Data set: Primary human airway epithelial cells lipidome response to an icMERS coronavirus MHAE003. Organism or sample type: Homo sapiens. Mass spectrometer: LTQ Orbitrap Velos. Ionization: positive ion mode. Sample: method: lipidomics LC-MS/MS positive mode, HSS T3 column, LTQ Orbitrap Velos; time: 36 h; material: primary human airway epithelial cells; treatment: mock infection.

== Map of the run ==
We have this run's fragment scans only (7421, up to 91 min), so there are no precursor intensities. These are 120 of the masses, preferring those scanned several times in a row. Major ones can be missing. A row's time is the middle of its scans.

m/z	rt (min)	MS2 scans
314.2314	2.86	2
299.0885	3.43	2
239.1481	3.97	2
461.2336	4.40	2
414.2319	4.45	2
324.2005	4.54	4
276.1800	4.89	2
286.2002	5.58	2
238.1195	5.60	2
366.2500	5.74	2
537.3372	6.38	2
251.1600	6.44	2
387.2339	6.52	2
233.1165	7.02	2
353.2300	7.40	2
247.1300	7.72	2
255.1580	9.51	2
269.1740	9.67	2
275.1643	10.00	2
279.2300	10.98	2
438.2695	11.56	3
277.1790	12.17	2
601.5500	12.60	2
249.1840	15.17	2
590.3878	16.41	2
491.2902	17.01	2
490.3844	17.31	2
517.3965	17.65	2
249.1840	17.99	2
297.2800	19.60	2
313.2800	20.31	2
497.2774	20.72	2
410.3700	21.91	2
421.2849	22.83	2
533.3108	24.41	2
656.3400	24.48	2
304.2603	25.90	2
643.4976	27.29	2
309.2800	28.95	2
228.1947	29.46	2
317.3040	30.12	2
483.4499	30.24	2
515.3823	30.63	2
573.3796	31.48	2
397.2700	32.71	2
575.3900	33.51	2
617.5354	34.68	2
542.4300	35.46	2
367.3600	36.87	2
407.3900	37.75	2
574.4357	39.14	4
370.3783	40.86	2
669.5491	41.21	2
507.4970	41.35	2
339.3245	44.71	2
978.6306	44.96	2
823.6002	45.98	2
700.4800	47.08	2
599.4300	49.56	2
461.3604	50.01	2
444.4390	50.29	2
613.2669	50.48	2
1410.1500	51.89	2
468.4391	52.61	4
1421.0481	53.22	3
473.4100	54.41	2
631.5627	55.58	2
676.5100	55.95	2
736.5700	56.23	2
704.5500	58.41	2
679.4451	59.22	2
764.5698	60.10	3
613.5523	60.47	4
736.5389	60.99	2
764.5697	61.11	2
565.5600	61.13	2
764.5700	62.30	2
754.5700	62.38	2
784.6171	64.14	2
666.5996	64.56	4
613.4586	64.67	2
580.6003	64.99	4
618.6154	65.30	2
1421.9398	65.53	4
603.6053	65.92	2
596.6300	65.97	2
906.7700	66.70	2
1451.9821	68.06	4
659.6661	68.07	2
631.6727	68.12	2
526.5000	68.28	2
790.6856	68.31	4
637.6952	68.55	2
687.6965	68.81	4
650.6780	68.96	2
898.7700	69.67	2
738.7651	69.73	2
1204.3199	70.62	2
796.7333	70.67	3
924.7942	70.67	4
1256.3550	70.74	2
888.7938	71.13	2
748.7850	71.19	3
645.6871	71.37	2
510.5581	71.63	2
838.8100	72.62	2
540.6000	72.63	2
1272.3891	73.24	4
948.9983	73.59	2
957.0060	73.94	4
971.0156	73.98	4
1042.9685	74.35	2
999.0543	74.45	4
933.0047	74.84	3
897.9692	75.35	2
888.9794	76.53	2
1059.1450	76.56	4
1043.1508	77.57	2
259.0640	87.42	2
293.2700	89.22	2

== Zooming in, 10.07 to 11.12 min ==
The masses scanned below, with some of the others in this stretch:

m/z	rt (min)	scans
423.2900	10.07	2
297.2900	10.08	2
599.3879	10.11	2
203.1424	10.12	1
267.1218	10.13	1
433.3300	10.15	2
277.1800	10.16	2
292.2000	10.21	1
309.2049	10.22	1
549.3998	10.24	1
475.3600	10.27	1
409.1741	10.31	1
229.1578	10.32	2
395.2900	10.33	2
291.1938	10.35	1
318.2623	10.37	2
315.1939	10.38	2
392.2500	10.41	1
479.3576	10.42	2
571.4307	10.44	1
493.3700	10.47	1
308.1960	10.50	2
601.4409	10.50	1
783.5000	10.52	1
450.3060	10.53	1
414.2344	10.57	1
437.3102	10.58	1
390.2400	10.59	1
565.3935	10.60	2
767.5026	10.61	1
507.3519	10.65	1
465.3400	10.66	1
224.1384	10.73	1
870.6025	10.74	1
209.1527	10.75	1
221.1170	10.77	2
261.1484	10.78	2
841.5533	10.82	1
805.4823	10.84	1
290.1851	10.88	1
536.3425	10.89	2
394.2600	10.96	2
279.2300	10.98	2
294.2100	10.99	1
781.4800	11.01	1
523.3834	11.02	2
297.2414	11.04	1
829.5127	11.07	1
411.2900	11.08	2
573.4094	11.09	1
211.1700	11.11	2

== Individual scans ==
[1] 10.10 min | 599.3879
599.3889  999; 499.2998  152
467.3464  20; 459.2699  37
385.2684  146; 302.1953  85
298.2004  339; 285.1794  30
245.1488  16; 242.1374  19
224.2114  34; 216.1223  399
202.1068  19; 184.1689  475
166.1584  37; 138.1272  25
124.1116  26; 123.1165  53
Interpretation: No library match. Candidate ion formulas, none certain: C31H55N2O9+ 0.08. Low-mass fragments fit 166.1584 C11H20N+, 138.1272 C9H16N+, 124.1116 C8H14N+, 123.1165 C9H15+.

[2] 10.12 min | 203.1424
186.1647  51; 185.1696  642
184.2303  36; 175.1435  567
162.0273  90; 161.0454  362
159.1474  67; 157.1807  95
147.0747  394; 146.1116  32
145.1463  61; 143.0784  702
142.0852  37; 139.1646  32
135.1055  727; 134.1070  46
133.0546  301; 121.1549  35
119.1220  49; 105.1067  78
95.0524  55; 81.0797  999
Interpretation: Ion formula probably C14H19O+. A better scan would help confirm this. Much of the strong signal is not assigned to this ion.

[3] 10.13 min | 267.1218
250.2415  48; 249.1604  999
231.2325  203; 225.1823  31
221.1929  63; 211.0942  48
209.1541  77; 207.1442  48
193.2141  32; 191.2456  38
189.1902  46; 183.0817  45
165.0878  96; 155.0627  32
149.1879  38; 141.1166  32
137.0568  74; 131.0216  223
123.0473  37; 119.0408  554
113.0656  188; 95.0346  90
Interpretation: Ion formula probably C14H19O5+. A better scan would help confirm this. Much of the strong signal is not assigned to this ion.

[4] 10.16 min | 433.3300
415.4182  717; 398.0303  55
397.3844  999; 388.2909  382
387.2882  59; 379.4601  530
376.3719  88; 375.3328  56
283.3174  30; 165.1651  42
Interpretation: Composition C27H45O4+; not identified further. A better scan would help confirm this. Much of the strong signal is not assigned to this ion.

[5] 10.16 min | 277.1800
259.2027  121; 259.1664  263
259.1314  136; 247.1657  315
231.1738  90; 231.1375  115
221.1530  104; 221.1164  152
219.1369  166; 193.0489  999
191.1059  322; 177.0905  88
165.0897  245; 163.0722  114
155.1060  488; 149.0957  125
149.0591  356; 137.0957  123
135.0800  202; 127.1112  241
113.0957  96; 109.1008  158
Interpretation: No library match. No confident formula. Losses from the precursor: C2H6O to 231.1375. Low-mass fragments fit 109.1008 C8H13+.

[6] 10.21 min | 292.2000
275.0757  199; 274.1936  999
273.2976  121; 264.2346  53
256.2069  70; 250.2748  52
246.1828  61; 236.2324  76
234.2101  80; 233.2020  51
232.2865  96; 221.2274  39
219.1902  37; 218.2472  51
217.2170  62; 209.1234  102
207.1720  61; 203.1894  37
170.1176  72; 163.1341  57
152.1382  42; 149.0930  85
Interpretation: Ion formula probably C16H26N3O2+.

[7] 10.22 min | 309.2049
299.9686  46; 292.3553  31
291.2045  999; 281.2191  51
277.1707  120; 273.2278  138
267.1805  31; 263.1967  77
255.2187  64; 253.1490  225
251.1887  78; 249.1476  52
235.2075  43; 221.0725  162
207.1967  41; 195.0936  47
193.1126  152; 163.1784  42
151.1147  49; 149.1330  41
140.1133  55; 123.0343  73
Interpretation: Ion formula probably C18H29O4+. A better scan would help confirm this. Much of the strong signal is not assigned to this ion.

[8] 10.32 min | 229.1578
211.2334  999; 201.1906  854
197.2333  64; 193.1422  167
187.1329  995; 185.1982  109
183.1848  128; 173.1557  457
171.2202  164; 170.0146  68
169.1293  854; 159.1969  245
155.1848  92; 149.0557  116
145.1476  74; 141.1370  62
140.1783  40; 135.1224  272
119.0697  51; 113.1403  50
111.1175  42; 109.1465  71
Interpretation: Composition C16H21O+; not identified further. A better scan would help confirm this. Much of the strong signal is not assigned to this ion.

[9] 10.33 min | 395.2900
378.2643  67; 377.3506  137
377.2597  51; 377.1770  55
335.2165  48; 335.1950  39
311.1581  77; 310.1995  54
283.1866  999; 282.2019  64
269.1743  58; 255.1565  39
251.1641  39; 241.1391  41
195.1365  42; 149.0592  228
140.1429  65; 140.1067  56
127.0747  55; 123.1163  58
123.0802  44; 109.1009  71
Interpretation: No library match. No confident formula. Low-mass fragments fit 140.1429 C9H18N+, 123.1163 C9H15+, 109.1009 C8H13+.

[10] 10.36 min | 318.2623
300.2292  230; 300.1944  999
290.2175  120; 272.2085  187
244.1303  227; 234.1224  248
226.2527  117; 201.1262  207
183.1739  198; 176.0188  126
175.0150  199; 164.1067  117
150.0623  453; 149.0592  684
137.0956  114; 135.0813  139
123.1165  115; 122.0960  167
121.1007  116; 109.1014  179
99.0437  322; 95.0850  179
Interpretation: Ion formula probably C17H36NO4+. A better scan would help confirm this.

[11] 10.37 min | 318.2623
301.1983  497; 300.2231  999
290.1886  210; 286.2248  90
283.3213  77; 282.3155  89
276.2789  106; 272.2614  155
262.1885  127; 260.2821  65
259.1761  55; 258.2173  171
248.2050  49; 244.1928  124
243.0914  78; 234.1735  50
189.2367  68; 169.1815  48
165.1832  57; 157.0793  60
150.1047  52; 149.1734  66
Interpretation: Ion formula probably C17H36NO4+. A better scan would help confirm this. Much of the strong signal is not assigned to this ion.

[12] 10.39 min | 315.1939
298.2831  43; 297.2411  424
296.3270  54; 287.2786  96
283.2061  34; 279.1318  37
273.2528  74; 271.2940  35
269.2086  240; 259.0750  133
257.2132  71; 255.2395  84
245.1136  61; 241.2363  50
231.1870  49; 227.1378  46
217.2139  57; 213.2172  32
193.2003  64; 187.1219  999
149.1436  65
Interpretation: Composition C20H27O3+; not identified further. A better scan would help confirm this. Much of the strong signal is not assigned to this ion.

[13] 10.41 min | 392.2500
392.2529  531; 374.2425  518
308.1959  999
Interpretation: Ion formula probably C21H34N3O4+. A better scan would help confirm this.
Peak formulas, by exact mass: m/z 392.2529 C21H34N3O4+ precursor | m/z 374.2425 C21H32N3O3+ loss of H2O | m/z 308.1959 C16H26N3O3+ loss of C5H8O

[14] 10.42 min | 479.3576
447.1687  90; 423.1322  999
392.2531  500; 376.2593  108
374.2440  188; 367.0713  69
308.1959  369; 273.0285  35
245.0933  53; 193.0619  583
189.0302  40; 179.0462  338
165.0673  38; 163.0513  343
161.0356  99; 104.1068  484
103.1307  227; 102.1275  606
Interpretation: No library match. No confident formula. Low-mass fragments fit 104.1068 C5H14NO+, 102.1275 C6H16N+.

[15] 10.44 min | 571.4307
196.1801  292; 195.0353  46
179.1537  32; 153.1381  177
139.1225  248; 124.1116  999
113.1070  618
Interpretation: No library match. Candidate ion formulas, none certain: C31H59N2O7+ 0.21. Low-mass fragments fit 153.1381 C9H17N2+, 139.1225 C8H15N2+, 124.1116 C8H14N+, 113.1070 C6H13N2+.

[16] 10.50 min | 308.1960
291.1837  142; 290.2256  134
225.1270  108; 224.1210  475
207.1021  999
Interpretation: Likely formula C16H25N3O3 ([M+H]+, ion C16H26N3O3+). A better scan would help confirm this.
Peak formulas, by exact mass: m/z 207.1021 C12H15O3+

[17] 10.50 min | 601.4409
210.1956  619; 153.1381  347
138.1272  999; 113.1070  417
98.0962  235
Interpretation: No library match. No confident formula. Low-mass fragments fit 153.1381 C9H17N2+, 138.1272 C9H16N+, 113.1070 C6H13N2+, 98.0962 C6H12N+.

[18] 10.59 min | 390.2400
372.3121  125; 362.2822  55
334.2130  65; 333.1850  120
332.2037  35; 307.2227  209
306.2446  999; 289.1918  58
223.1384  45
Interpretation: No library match. Candidate ion formulas, none certain: C18H36N3O4S+ 0.14.

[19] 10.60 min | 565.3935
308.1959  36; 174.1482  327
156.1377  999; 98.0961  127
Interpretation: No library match. Candidate ion formulas, none certain: C30H53N4O6+ 0.13; C28H58N2O7P+ 0.11. Low-mass fragments fit 98.0961 C6H12N+.

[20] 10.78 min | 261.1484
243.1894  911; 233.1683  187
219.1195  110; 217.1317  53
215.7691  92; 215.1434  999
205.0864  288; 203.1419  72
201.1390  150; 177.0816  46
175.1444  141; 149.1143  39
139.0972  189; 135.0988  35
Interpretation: Ion formula probably C16H21O3+. Much of the strong signal is not assigned to this ion.

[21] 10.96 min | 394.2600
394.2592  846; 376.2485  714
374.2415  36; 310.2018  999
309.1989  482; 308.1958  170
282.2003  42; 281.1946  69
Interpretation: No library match. Candidate ion formulas, none certain: C22H37ClN3O+ 0.10. Losses from the precursor: H2O to 376.2485.

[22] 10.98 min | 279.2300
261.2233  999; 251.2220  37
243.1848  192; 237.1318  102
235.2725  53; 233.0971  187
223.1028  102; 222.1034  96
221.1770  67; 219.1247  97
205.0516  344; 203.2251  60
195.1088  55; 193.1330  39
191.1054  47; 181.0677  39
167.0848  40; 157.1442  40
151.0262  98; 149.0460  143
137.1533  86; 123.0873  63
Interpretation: Likely formula C18H30O2 ([M+H]+, ion C18H31O2+). Much of the strong signal is not assigned to this ion.

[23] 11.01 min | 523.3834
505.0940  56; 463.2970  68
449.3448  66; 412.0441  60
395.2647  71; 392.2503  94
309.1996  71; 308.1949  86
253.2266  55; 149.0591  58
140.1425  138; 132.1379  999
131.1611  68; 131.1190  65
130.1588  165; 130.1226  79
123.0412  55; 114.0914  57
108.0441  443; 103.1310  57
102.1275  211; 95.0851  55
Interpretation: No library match. No confident formula. Low-mass fragments fit 140.1425 C9H18N+, 132.1379 C7H18NO+, 130.1588 C8H20N+, 102.1275 C6H16N+, 95.0851 C7H11+.

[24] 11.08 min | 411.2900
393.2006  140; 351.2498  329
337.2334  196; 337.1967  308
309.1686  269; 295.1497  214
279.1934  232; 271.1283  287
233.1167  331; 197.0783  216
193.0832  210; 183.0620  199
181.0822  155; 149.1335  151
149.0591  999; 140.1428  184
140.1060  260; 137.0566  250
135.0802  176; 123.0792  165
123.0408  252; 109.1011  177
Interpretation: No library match. No confident formula. Low-mass fragments fit 140.1428 C9H18N+, 109.1011 C8H13+.

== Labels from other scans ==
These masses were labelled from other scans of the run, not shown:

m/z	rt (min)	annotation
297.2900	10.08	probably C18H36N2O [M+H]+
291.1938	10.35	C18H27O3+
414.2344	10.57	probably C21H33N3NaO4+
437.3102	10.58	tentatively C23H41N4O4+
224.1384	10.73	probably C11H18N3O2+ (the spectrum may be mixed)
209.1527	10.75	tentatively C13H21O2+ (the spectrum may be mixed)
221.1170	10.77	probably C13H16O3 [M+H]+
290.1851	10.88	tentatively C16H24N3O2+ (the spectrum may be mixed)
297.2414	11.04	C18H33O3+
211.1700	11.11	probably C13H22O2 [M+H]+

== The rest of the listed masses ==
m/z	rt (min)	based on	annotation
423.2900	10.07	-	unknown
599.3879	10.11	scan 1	unknown
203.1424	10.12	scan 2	tentatively C14H19O+ (the spectrum may be mixed)
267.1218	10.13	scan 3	tentatively C14H19O5+ (the spectrum may be mixed)
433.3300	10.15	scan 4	probably C27H45O4+ (the spectrum may be mixed)
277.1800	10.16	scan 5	unknown
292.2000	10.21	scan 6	tentatively C16H26N3O2+
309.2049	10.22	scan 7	tentatively C18H29O4+ (the spectrum may be mixed)
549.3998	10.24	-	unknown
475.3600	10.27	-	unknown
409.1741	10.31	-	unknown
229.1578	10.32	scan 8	probably C16H21O+ (the spectrum may be mixed)
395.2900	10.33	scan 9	unknown
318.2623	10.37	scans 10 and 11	tentatively C17H36NO4+
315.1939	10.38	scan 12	probably C20H27O3+ (the spectrum may be mixed)
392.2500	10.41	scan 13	tentatively C21H34N3O4+
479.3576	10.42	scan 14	unknown
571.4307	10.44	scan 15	unknown
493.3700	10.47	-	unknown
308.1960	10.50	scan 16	probably C16H25N3O3 [M+H]+
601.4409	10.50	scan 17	unknown
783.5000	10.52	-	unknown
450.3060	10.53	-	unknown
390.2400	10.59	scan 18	unknown
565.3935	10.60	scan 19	unknown
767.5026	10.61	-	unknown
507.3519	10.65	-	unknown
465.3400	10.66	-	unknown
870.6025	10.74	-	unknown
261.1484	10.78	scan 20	tentatively C16H21O3+ (the spectrum may be mixed)
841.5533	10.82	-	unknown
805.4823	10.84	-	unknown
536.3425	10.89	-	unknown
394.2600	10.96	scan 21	unknown
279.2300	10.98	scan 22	probably C18H30O2 [M+H]+ (the spectrum may be mixed)
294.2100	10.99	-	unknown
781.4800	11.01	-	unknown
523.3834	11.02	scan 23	unknown
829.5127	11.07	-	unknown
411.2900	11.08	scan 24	unknown
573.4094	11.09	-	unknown